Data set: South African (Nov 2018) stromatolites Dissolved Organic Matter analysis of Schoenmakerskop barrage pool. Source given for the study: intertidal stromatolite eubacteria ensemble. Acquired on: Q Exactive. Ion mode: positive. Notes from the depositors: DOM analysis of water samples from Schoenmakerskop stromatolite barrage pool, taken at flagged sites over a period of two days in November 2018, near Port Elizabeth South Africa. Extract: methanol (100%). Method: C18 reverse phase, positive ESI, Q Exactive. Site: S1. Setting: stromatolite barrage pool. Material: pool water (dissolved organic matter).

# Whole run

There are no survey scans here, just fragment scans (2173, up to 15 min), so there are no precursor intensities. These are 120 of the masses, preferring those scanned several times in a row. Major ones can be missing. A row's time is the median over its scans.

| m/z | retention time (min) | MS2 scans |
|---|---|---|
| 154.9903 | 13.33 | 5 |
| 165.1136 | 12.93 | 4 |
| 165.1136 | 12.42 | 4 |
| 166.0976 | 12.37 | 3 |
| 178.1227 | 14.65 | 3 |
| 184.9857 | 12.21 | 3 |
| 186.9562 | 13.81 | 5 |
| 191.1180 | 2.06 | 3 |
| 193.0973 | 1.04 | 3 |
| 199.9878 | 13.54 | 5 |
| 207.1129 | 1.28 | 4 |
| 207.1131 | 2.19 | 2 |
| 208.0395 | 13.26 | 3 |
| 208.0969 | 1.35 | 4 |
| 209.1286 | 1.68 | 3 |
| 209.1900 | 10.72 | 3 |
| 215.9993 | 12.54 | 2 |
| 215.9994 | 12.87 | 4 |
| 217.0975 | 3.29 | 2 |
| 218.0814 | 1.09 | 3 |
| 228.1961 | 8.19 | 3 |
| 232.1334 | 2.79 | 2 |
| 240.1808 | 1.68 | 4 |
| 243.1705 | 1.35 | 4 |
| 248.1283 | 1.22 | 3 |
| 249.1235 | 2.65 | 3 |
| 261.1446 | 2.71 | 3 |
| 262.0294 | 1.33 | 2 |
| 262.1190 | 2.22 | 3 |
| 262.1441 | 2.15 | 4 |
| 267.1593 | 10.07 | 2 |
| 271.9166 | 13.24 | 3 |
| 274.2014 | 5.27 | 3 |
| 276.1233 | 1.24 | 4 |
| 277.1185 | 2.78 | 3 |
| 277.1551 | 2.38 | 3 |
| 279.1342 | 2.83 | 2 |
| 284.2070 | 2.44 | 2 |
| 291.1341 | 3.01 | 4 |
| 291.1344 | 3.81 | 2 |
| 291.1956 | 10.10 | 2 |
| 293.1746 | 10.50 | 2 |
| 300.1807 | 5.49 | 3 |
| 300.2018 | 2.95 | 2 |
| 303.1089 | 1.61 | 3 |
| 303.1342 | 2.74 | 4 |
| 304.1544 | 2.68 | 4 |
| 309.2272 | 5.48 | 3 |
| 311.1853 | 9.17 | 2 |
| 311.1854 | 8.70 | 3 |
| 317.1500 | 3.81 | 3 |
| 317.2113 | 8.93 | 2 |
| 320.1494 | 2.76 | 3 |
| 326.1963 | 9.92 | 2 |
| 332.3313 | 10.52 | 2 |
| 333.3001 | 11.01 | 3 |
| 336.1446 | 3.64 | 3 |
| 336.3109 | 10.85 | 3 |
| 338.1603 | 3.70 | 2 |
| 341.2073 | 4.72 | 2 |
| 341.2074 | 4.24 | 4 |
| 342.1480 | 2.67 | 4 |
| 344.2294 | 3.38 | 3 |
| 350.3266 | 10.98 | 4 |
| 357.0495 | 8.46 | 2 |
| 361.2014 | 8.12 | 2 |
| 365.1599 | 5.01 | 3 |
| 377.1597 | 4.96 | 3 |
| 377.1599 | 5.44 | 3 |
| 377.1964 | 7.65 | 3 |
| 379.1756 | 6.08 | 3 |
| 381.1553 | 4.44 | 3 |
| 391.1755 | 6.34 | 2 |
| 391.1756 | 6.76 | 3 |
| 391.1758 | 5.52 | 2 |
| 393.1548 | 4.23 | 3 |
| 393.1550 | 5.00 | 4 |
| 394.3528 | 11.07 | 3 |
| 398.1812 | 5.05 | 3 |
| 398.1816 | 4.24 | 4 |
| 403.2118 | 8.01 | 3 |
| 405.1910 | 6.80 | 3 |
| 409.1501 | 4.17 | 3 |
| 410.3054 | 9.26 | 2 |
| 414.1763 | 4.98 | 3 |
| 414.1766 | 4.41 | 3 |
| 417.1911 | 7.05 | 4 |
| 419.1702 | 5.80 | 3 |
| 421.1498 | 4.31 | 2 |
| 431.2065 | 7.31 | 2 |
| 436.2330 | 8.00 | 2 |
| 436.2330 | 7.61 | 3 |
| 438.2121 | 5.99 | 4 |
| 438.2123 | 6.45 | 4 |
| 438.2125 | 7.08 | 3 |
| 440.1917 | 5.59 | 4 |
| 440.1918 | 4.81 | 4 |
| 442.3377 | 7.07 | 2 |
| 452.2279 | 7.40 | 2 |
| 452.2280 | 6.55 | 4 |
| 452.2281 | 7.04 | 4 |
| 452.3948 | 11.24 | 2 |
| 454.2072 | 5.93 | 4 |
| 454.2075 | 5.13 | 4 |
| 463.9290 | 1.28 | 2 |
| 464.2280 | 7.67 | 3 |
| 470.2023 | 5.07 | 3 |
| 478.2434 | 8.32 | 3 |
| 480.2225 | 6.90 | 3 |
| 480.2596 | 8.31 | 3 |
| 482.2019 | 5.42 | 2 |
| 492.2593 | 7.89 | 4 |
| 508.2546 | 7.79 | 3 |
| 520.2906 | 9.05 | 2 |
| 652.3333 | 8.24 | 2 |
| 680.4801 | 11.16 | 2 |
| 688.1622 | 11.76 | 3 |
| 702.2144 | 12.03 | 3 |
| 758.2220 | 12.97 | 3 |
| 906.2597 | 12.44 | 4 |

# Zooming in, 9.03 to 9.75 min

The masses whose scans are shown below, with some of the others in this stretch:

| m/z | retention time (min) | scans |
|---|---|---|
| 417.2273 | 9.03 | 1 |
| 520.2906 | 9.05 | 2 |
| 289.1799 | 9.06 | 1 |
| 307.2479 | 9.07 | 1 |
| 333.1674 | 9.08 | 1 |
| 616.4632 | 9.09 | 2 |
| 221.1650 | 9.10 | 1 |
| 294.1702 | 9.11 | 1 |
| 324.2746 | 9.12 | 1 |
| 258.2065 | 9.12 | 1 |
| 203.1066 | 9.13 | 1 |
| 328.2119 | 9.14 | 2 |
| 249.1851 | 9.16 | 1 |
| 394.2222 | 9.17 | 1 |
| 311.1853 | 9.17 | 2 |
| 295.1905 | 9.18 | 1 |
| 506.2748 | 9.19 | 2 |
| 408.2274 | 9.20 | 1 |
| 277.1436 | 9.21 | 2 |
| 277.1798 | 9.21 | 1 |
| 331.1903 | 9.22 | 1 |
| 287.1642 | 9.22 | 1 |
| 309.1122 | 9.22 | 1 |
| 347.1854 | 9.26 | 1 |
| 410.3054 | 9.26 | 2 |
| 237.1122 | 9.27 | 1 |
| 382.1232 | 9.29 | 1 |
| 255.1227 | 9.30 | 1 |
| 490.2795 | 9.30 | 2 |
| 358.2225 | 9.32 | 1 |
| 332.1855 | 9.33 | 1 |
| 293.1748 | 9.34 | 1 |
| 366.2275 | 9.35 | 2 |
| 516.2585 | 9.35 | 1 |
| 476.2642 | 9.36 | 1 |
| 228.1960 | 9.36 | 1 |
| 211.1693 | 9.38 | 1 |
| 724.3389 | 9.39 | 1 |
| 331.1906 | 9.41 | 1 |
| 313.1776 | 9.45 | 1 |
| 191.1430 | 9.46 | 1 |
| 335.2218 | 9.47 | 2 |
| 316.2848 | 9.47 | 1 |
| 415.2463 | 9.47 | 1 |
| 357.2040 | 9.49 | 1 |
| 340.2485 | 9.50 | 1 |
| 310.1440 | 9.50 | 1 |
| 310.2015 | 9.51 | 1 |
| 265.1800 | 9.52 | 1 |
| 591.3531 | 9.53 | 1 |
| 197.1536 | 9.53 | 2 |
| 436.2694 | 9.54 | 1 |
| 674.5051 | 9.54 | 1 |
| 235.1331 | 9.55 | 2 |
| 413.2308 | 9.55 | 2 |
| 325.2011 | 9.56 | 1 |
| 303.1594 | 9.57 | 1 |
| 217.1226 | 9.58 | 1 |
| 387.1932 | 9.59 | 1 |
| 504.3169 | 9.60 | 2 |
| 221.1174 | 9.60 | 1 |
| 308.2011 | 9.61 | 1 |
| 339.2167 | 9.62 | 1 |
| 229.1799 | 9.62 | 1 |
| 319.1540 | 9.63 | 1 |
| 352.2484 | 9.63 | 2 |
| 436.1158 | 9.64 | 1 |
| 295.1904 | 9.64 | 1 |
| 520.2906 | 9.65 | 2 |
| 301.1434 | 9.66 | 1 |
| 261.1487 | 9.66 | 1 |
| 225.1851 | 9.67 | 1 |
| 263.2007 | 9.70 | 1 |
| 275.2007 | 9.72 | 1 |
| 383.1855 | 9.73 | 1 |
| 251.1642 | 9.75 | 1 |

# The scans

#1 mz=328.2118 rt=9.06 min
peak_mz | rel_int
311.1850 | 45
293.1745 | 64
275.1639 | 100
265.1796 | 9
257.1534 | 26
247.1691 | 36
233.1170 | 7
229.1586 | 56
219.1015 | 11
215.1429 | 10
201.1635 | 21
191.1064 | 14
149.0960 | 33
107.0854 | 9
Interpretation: Level 3: related to the [M+NH4]+ ion of Isolactarorufin, CC1(C)CC2C(C1)C(C)(O)C13CC1(COC3=O)C2O, with +C2H4O (+44.0262 Da). So [M+NH4]+ of C17H26O5. The link is tentative.
Peaks: 107.0854: C8H11+; 149.0960: C10H13O+; 215.1429: C15H19O+; 229.1586: C16H21O+; 247.1691: C16H23O2+; 257.1534: C17H21O2+; 265.1796: C16H25O3+; 275.1639: C17H23O3+; 293.1745: C17H25O4+; 311.1850: C17H27O5+

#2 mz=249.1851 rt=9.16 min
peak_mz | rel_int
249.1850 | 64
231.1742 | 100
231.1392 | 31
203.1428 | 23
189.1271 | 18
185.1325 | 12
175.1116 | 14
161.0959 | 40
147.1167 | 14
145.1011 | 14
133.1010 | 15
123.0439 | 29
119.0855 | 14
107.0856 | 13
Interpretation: Likely formula C16H24O2 ([M+H]+, ion C16H25O2+). (p = 0.80).
Peaks: 107.0856: C8H11+; 119.0855: C9H11+; 123.0439: C7H7O2+; 133.1010: C10H13+; 145.1011: C11H13+; 147.1167: C11H15+; 161.0959: C11H13O+; 175.1116: C12H15O+; 185.1325: C14H17+; 189.1271: C13H17O+; 203.1428: C14H19O+; 231.1742: C16H23O+; 249.1850: C16H25O2+ precursor

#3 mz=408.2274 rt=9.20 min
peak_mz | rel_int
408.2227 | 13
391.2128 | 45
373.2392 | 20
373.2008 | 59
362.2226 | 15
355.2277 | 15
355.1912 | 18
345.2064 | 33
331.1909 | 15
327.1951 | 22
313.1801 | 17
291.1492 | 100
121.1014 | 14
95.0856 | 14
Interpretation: Losses from the precursor: CH2O2 to 362.2226. Low-mass fragments fit 121.1014 C9H13+, 95.0856 C7H11+.

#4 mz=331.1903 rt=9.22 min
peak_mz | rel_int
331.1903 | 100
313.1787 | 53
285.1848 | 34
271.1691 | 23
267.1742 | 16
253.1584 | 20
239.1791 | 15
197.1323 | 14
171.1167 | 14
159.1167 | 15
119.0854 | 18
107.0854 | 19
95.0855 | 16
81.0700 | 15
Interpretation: The ion is C20H27O4+. (p = 1.00).
Peaks: 81.0700: C6H9+; 95.0855: C7H11+; 107.0854: C8H11+; 119.0854: C9H11+; 159.1167: C12H15+; 171.1167: C13H15+; 197.1323: C15H17+; 239.1791: C18H23+; 253.1584: C18H21O+; 267.1742: C19H23O+; 271.1691: C18H23O2+; 285.1848: C19H25O2+; 331.1903: C20H27O4+ precursor

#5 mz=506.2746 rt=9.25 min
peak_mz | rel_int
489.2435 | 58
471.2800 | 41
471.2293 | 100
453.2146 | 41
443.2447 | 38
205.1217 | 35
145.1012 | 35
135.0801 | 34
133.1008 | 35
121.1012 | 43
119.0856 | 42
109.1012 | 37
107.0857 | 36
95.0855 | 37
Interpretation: Low-mass fragments fit 145.1012 C11H13+, 135.0801 C9H11O+, 133.1008 C10H13+, 121.1012 C9H13+, 119.0856 C9H11+, 109.1012 C8H13+, 107.0857 C8H11+, 95.0855 C7H11+.

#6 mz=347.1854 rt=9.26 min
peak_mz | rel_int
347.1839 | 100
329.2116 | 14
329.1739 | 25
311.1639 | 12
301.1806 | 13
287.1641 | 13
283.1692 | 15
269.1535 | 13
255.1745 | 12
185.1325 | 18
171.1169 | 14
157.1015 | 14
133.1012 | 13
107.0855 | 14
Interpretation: The ion is C20H27O5+. (p = 1.00).
Peaks: 107.0855: C8H11+; 133.1012: C10H13+; 157.1015: C12H13+; 171.1169: C13H15+; 185.1325: C14H17+; 255.1745: C18H23O+; 269.1535: C18H21O2+; 283.1692: C19H23O2+; 287.1641: C18H23O3+; 301.1806: C19H25O3+; 311.1639: C20H23O3+; 329.1739: C20H25O4+; 347.1839: C20H27O5+ precursor

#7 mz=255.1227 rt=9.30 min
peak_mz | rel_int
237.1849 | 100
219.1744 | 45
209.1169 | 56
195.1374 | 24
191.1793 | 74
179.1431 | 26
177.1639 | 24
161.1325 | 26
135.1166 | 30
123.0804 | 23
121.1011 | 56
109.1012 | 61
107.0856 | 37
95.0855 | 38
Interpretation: Ion formula probably C13H19O5+. (p = 0.65).
Peaks: 95.0855: C7H11+; 107.0856: C8H11+; 109.1012: C8H13+; 121.1011: C9H13+; 123.0804: C8H11O+; 135.1166: C10H15+; 209.1169: C12H17O3+

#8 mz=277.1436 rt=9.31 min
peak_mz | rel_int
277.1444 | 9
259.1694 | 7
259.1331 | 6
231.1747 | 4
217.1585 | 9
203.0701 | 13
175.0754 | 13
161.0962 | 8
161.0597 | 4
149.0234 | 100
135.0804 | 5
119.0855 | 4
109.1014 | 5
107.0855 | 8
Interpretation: The ion is C16H21O4+. (p = 1.00).
Peaks: 107.0855: C8H11+; 109.1014: C8H13+; 119.0855: C9H11+; 135.0804: C9H11O+; 149.0234: C8H5O3+; 161.0597: C10H9O2+; 161.0962: C11H13O+; 175.0754: C11H11O2+; 203.0701: C12H11O3+; 259.1331: C16H19O3+; 277.1444: C16H21O4+ precursor

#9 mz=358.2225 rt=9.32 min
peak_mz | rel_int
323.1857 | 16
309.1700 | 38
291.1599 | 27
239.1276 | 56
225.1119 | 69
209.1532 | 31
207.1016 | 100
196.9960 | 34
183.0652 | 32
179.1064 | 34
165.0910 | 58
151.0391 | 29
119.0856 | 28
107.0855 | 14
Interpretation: Likely formula C18H28O6 ([M+NH4]+, ion C18H32NO6+). (p = 0.94).
Peaks: 107.0855: C8H11+; 119.0856: C9H11+; 151.0391: C8H7O3+; 165.0910: C10H13O2+; 179.1064: C11H15O2+; 183.0652: C9H11O4+; 209.1532: C13H21O2+; 225.1119: C12H17O4+; 239.1276: C13H19O4+; 291.1599: C17H23O4+; 309.1700: C17H25O5+; 323.1857: C18H27O5+

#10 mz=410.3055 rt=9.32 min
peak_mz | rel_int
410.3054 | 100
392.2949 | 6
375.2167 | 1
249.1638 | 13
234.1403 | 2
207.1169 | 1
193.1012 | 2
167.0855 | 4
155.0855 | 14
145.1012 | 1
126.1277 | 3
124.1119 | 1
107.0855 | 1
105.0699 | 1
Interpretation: The ion is C27H40NO2+. (p = 1.00). Class: Steroids and steroid derivatives.
Peaks: 105.0699: C8H9+; 107.0855: C8H11+; 124.1119: C8H14N+; 126.1277: C8H16N+; 145.1012: C11H13+; 155.0855: C12H11+; 167.0855: C13H11+; 193.1012: C15H13+; 207.1169: C16H15+; 234.1403: C18H18+•; 249.1638: C19H21+; 392.2949: C27H38NO+; 410.3054: C27H40NO2+ precursor

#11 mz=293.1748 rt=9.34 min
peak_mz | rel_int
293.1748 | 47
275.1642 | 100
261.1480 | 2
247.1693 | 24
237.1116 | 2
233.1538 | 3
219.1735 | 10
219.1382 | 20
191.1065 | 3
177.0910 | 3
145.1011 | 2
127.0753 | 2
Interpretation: Likely formula C17H24O4 ([M+H]+, ion C17H25O4+). (p = 0.81).
Peaks: 219.1382: C14H19O2+; 219.1735: C15H23O+; 247.1693: C16H23O2+; 275.1642: C17H23O3+; 293.1748: C17H25O4+ precursor

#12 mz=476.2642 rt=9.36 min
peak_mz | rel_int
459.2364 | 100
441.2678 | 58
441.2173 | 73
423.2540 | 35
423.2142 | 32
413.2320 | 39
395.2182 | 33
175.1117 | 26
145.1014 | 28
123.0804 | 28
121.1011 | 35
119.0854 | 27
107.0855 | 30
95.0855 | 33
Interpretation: Losses from the precursor: NH3 to 459.2364. Low-mass fragments fit 145.1014 C11H13+, 123.0804 C8H11O+, 121.1011 C9H13+, 119.0854 C9H11+, 107.0855 C8H11+, 95.0855 C7H11+.

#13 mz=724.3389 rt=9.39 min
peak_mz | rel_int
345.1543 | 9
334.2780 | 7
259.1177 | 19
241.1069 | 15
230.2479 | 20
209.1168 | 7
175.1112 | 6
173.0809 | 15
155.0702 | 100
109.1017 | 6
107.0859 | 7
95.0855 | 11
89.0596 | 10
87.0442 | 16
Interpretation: Ion formula probably C32H54NO17+. (p = 0.83).
Peaks: 87.0442: C4H7O2+; 89.0596: C4H9O2+; 95.0855: C7H11+; 107.0859: C8H11+; 109.1017: C8H13+; 155.0702: C8H11O3+; 173.0809: C8H13O4+; 175.1112: C12H15O+; 209.1168: C12H17O3+; 230.2479: C14H32NO+; 241.1069: C12H17O5+; 259.1177: C12H19O6+; 345.1543: C16H25O8+

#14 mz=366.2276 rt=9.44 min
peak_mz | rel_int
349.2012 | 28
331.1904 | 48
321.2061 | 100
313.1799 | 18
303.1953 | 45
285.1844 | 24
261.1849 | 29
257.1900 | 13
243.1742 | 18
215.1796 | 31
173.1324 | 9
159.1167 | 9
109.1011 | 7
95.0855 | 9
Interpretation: Likely formula C20H28O5 ([M+NH4]+, ion C20H32NO5+). (p = 0.99).
Peaks: 95.0855: C7H11+; 109.1011: C8H13+; 159.1167: C12H15+; 173.1324: C13H17+; 215.1796: C16H23+; 243.1742: C17H23O+; 257.1900: C18H25O+; 261.1849: C17H25O2+; 285.1844: C19H25O2+; 303.1953: C19H27O3+; 313.1799: C20H25O3+; 321.2061: C19H29O4+; 331.1904: C20H27O4+; 349.2012: C20H29O5+

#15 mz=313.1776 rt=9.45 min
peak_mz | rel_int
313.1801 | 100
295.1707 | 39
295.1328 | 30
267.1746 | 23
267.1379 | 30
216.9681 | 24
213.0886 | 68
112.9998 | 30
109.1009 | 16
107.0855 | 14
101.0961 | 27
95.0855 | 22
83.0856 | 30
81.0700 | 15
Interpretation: Ion formula probably C20H25O3+. (p = 0.79).
Peaks: 81.0700: C6H9+; 83.0856: C6H11+; 95.0855: C7H11+; 101.0961: C6H13O+; 107.0855: C8H11+; 109.1009: C8H13+; 267.1379: C18H19O2+; 267.1746: C19H23O+; 313.1801: C20H25O3+ precursor

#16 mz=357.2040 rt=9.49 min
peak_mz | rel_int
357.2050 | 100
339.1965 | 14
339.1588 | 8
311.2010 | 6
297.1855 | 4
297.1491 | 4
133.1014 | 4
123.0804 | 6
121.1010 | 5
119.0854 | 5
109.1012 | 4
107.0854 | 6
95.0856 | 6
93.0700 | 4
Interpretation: Ion formula probably C20H30NaO4+. (p = 0.60).
Peaks: 93.0700: C7H9+; 95.0856: C7H11+; 107.0854: C8H11+; 109.1012: C8H13+; 119.0854: C9H11+; 121.1010: C9H13+; 123.0804: C8H11O+; 133.1014: C10H13+; 297.1855: C20H25O2+; 357.2050: C20H30NaO4+ precursor

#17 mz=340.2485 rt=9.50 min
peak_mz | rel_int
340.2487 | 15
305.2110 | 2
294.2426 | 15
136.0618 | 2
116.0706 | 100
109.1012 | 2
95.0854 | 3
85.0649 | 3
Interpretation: Likely formula C19H33NO4 ([M+H]+, ion C19H34NO4+). (p = 0.97). Class: Carboxylic acids and derivatives.
Peaks: 116.0706: C5H10NO2+; 294.2426: C18H32NO2+; 340.2487: C19H34NO4+ precursor

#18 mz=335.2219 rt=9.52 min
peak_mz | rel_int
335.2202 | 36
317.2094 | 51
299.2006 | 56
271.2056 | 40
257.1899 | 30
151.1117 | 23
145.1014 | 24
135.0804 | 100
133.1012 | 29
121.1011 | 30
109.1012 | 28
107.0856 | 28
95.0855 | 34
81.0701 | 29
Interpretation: The ion is C20H31O4+. (p = 0.99).
Peaks: 81.0701: C6H9+; 95.0855: C7H11+; 107.0856: C8H11+; 109.1012: C8H13+; 121.1011: C9H13+; 133.1012: C10H13+; 135.0804: C9H11O+; 145.1014: C11H13+; 151.1117: C10H15O+; 257.1899: C18H25O+; 271.2056: C19H27O+; 299.2006: C20H27O2+; 335.2202: C20H31O4+ precursor
Chance of each structure for C20H30O4 [M+H]+: Phomactin A, CC1=CCCC2(C)OC3CC(C)C(C)(CC1)C1=C3C(O)(OC1)C2O 6%; CC(C)=C1CCC2(C)CCC3(OC(CC3C)CC3(C)OC3C1=O)O2 5%; phomactin F, CC1CC=C2C(=O)C3OC3(C)CCC3OC3(C)CCC1(C)C2(C)O 3%; Phomactin U, CC1C2=CC(O)C(C)C1(C)CCC1(C)OC1CCC1(C)OC1C2=O 3%; not listed 83%

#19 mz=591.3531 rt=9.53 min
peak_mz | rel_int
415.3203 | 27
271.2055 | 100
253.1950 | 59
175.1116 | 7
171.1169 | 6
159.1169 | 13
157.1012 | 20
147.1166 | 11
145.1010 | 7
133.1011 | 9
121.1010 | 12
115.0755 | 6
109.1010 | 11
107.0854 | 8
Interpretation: Likely formula C33H50O9 ([M+H]+, ion C33H51O9+). (p = 0.81).
Peaks: 107.0854: C8H11+; 109.1010: C8H13+; 115.0755: C6H11O2+; 121.1010: C9H13+; 133.1011: C10H13+; 145.1010: C11H13+; 147.1166: C11H15+; 157.1012: C12H13+; 159.1169: C12H15+; 171.1169: C13H15+; 175.1116: C12H15O+; 253.1950: C19H25+; 271.2055: C19H27O+; 415.3203: C27H43O3+
Chance of each structure for C33H50O9 [M+H]+: CC1CCC2(OC1)OC1CC3C4CC=C5CC(OC(=O)C(O)C(O)C(O)C(O)C=O)CCC5(C)C4CCC3(C)C1C2C 20%; CC1CCC2(OC1)OC1CC3C4CC=C5CC(OC6OC(C(=O)O)C(O)C(O)C6O)CCC5(C)C4CCC3(C)C1C2C (in silico) 14%; not listed 66%

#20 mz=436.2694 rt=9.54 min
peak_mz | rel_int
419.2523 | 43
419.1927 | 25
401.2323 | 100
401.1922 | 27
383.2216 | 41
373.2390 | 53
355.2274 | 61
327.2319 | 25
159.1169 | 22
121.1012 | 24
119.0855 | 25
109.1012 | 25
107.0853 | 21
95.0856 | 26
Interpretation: Likely formula C24H34O6 ([M+NH4]+, ion C24H38NO6+). (p = 0.97).
Peaks: 95.0856: C7H11+; 107.0853: C8H11+; 109.1012: C8H13+; 119.0855: C9H11+; 121.1012: C9H13+; 159.1169: C12H15+; 327.2319: C22H31O2+; 355.2274: C23H31O3+; 383.2216: C24H31O4+; 401.2323: C24H33O5+
Chance of each structure for C24H34O6 [M+NH4]+: CC(C)C1=CC23CCC4C(C)(C(=O)O)CCCC4(C)C2CC1C(C(=O)O)C3C(=O)O 15%; CC(C)C1=CC23CCC4C(C)(C(=O)O)CCCC4(C)C2CC1C(OC=O)C3C(=O)O 4%; not listed 81%

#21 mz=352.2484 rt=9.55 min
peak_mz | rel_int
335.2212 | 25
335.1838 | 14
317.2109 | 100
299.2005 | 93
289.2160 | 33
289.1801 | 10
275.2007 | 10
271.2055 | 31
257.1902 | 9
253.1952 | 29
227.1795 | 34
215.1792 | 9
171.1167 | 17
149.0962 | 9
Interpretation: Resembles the [M+NH4]+ spectrum of Isolactarorufin (CC1(C)CC2C(C1)C(C)(O)C13CC1(COC3=O)C2O, m/z 284.1856); the precursor differs by +C5H8. That gives C20H30O4 ([M+NH4]+). The link is tentative.
Peaks: 171.1167: C13H15+; 215.1792: C16H23+; 227.1795: C17H23+; 253.1952: C19H25+; 257.1902: C18H25O+; 271.2055: C19H27O+; 289.2160: C19H29O2+; 299.2005: C20H27O2+; 317.2109: C20H29O3+; 335.2212: C20H31O4+

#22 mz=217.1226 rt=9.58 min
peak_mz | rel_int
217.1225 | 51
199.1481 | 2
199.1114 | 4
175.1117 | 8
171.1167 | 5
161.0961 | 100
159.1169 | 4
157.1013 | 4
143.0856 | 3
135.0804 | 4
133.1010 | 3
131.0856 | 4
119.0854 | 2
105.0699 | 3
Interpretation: The ion is C14H17O2+. (p = 1.00).
Peaks: 131.0856: C10H11+; 135.0804: C9H11O+; 161.0961: C11H13O+; 171.1167: C13H15+; 175.1117: C12H15O+; 217.1225: C14H17O2+ precursor

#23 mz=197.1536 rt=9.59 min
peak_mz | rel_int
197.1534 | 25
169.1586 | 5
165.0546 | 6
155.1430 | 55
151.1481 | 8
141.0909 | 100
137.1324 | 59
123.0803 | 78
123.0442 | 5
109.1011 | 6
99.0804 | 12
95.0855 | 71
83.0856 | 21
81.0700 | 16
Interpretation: The ion is C12H21O2+. (p = 1.00).
Peaks: 81.0700: C6H9+; 83.0856: C6H11+; 95.0855: C7H11+; 99.0804: C6H11O+; 109.1011: C8H13+; 123.0803: C8H11O+; 137.1324: C10H17+; 141.0909: C8H13O2+; 151.1481: C11H19+; 155.1430: C10H19O+; 169.1586: C11H21O+; 197.1534: C12H21O2+ precursor

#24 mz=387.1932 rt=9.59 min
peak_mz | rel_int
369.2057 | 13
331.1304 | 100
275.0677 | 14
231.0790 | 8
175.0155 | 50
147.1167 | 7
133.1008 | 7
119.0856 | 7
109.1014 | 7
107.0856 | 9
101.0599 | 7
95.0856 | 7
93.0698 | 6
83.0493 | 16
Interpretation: Likely formula C21H32O4 ([M+K]+, ion C21H32KO4+). A better scan would help confirm this. (p = 0.73).
Peaks: 83.0493: C5H7O+; 93.0698: C7H9+; 95.0856: C7H11+; 101.0599: C5H9O2+; 107.0856: C8H11+; 109.1014: C8H13+; 119.0856: C9H11+; 133.1008: C10H13+; 147.1167: C11H15+; 175.0155: C8H8KO2+; 231.0790: C12H16KO2+; 275.0677: C13H16KO4+; 331.1304: C17H24KO4+

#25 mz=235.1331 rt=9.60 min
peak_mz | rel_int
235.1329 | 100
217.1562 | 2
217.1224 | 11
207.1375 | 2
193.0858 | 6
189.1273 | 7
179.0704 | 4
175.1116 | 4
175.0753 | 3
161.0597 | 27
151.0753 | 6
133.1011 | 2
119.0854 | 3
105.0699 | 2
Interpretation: The ion is C14H19O3+. (p = 1.00).
Peaks: 105.0699: C8H9+; 119.0854: C9H11+; 133.1011: C10H13+; 151.0753: C9H11O2+; 161.0597: C10H9O2+; 175.0753: C11H11O2+; 175.1116: C12H15O+; 179.0704: C10H11O3+; 189.1273: C13H17O+; 193.0858: C11H13O3+; 207.1375: C13H19O2+; 217.1224: C14H17O2+; 235.1329: C14H19O3+ precursor

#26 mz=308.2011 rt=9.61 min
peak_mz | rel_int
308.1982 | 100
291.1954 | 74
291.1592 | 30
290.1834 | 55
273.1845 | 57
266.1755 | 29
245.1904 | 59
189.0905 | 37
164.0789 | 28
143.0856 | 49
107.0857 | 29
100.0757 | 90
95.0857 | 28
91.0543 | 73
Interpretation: Low-mass fragments fit 143.0856 C11H11+, 107.0857 C8H11+, 100.0757 C5H10NO+, 95.0857 C7H11+, 91.0543 C7H7+.

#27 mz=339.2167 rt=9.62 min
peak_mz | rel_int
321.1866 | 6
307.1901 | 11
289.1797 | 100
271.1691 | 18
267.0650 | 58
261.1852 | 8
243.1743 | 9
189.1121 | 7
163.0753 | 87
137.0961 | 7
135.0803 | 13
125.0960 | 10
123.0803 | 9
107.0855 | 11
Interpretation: A weak lead: FA 18:4;O3 methyl ester, C19H30O5, [M+H]+. (p = 0.51).
Peaks: 107.0855: C8H11+; 123.0803: C8H11O+; 125.0960: C8H13O+; 135.0803: C9H11O+; 137.0961: C9H13O+; 163.0753: C10H11O2+; 189.1121: C9H17O4+; 243.1743: C17H23O+; 261.1852: C17H25O2+; 271.1691: C18H23O2+; 289.1797: C18H25O3+; 307.1901: C18H27O4+

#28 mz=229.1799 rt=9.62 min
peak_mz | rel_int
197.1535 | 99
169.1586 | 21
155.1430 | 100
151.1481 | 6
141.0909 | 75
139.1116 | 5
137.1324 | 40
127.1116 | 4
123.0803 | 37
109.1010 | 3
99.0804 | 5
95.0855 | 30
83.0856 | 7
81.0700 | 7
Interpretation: Likely formula C13H24O3 ([M+H]+, ion C13H25O3+). (p = 0.99).
Peaks: 81.0700: C6H9+; 83.0856: C6H11+; 95.0855: C7H11+; 99.0804: C6H11O+; 123.0803: C8H11O+; 137.1324: C10H17+; 139.1116: C9H15O+; 141.0909: C8H13O2+; 151.1481: C11H19+; 155.1430: C10H19O+; 169.1586: C11H21O+; 197.1535: C12H21O2+

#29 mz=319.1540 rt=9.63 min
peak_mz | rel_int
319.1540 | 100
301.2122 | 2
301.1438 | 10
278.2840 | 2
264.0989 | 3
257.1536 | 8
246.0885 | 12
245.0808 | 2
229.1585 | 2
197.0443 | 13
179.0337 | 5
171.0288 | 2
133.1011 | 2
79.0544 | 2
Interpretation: Likely formula C18H22O5 ([M+H]+, ion C18H23O5+). (p = 0.90).
Peaks: 79.0544: C6H7+; 133.1011: C10H13+; 171.0288: C7H7O5+; 179.0337: C9H7O4+; 197.0443: C9H9O5+; 229.1585: C16H21O+; 245.0808: C14H13O4+; 246.0885: C14H14O4+•; 257.1536: C17H21O2+; 264.0989: C14H16O5+•; 301.1438: C18H21O4+; 319.1540: C18H23O5+ precursor

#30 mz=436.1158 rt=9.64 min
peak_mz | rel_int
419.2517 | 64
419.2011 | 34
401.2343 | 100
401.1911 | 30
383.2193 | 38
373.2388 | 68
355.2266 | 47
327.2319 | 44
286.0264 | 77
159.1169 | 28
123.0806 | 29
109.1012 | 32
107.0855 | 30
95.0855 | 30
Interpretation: Ion formula probably C21H23ClNO7+. (p = 0.56).
Peaks: 95.0855: C7H11+; 107.0855: C8H11+; 109.1012: C8H13+; 123.0806: C8H11O+; 159.1169: C12H15+; 286.0264: C15H9ClNO3+

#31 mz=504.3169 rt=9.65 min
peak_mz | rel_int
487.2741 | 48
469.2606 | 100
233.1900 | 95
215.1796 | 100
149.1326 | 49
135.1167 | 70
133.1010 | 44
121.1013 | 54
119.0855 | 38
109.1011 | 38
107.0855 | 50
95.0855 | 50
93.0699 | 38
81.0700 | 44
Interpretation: Likely formula C25H42O9 ([M+NH4]+, ion C25H46NO9+). (p = 0.90).
Peaks: 81.0700: C6H9+; 93.0699: C7H9+; 95.0855: C7H11+; 107.0855: C8H11+; 109.1011: C8H13+; 119.0855: C9H11+; 121.1013: C9H13+; 133.1010: C10H13+; 135.1167: C10H15+; 149.1326: C11H17+; 215.1796: C16H23+; 233.1900: C16H25O+

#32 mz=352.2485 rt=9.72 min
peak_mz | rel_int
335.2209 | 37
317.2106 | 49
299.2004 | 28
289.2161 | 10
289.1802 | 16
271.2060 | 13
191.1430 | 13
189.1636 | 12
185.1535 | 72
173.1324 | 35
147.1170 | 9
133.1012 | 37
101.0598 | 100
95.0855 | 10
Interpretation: Likely formula C20H30O4 ([M+NH4]+, ion C20H34NO4+). (p = 0.96).
Peaks: 95.0855: C7H11+; 101.0598: C5H9O2+; 133.1012: C10H13+; 147.1170: C11H15+; 173.1324: C13H17+; 185.1535: C11H21O2+; 189.1636: C14H21+; 191.1430: C13H19O+; 271.2060: C19H27O+; 289.1802: C18H25O3+; 289.2161: C19H29O2+; 299.2004: C20H27O2+; 317.2106: C20H29O3+; 335.2209: C20H31O4+

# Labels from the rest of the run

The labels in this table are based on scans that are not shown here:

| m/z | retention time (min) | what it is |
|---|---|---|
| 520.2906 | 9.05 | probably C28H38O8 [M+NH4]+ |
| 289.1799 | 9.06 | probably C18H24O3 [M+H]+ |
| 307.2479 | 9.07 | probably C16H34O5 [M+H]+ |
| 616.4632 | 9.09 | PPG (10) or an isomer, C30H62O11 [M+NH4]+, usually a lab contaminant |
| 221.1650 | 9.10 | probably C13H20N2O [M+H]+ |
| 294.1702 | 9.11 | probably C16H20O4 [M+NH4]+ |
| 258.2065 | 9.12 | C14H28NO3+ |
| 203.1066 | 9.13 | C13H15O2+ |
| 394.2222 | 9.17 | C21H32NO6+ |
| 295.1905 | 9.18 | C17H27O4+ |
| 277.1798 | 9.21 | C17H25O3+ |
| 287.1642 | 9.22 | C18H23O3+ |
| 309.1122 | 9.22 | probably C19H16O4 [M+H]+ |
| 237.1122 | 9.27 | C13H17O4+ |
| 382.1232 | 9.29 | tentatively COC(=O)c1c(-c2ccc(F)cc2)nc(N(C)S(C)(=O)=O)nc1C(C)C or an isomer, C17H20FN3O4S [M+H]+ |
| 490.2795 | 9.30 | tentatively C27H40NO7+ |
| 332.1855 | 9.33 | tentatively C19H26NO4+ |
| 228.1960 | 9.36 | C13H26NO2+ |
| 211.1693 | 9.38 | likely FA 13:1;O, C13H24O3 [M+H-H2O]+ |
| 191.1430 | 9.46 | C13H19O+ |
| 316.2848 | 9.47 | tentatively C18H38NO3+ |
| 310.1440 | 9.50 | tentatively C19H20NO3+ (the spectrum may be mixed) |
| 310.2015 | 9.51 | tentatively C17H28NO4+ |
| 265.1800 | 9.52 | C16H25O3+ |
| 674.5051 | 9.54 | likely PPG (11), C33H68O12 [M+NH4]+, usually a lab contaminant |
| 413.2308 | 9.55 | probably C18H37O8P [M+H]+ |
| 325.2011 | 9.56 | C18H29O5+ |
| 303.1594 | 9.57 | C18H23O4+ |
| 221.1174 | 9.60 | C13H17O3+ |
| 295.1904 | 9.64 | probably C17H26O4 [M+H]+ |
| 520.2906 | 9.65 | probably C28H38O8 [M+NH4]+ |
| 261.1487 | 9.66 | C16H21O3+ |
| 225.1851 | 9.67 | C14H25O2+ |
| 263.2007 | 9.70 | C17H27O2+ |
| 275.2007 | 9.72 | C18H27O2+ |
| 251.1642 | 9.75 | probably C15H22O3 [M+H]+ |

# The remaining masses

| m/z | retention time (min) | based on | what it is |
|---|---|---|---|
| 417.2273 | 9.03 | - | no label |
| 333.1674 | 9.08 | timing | probably [M+Na]+ of the molecule that gives 328.2119 (C17H26O5) |
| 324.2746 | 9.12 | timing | probably [M+NH4]+ of the molecule that gives 307.2479 (C16H34O5) |
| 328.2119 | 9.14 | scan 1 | probably C17H26O5 [M+NH4]+ |
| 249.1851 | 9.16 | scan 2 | probably C16H24O2 [M+H]+ |
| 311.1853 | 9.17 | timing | probably [M+H]+ of the molecule that gives 328.2119 (C17H26O5) |
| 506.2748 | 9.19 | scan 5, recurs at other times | no label (perhaps background, or a peak's tail) |
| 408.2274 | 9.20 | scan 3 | no label |
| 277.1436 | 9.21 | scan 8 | C16H21O4+ |
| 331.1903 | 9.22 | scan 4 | C20H27O4+ |
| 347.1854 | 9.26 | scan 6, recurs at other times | C20H27O5+ (perhaps background, or a peak's tail) |
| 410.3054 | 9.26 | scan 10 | C27H40NO2+ |
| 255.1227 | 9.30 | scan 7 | tentatively C13H19O5+ |
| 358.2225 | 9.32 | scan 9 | probably C18H28O6 [M+NH4]+ |
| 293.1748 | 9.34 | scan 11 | probably C17H24O4 [M+H]+ |
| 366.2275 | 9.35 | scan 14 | probably C20H28O5 [M+NH4]+ |
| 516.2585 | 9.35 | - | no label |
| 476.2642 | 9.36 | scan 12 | no label |
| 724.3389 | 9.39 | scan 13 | tentatively C32H54NO17+ |
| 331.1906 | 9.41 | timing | probably [M+H-H2O]+ of the molecule that gives 366.2275 (C20H28O5) |
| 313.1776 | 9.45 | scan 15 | tentatively C20H25O3+ |
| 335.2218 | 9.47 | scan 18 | C20H31O4+ |
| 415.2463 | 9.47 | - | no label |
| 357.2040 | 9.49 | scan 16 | tentatively C20H30NaO4+ |
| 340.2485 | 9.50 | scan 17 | probably C19H33NO4 [M+H]+ |
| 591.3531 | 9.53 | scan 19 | probably C33H50O9 [M+H]+ |
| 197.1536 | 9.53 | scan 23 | C12H21O2+ |
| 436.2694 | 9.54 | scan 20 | probably C24H34O6 [M+NH4]+ |
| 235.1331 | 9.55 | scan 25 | C14H19O3+ |
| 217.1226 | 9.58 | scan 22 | C14H17O2+ |
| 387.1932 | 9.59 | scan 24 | probably C21H32O4 [M+K]+ |
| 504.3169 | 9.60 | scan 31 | probably C25H42O9 [M+NH4]+ |
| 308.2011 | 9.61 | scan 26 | no label |
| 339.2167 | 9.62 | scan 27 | tentatively FA 18:4;O3 methyl ester, C19H30O5 [M+H]+ |
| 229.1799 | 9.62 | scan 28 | probably C13H24O3 [M+H]+ |
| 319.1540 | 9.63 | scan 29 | probably C18H22O5 [M+H]+ |
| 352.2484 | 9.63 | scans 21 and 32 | probably C20H30O4 [M+NH4]+ |
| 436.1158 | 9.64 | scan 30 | tentatively C21H23ClNO7+ |
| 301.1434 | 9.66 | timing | probably [M+H-H2O]+ of the molecule that gives 319.1540 (C18H22O5) |
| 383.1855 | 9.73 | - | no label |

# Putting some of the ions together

- At 9.07 min, 2 masses probably come from one molecule, C16H34O5: 307.2479 [M+H]+ and 324.2746 [M+NH4]+.
- At 9.14 min, 3 masses probably come from one molecule, C17H26O5: 328.2119 [M+NH4]+, 311.1853 [M+H]+ and 333.1674 [M+Na]+.
- At 9.35 min, 2 masses probably come from one molecule, C20H28O5: 366.2275 [M+NH4]+ and 331.1906 [M+H-H2O]+.
- At 9.63 min, 2 masses probably come from one molecule, C18H22O5: 319.1540 [M+H]+ and 301.1434 [M+H-H2O]+.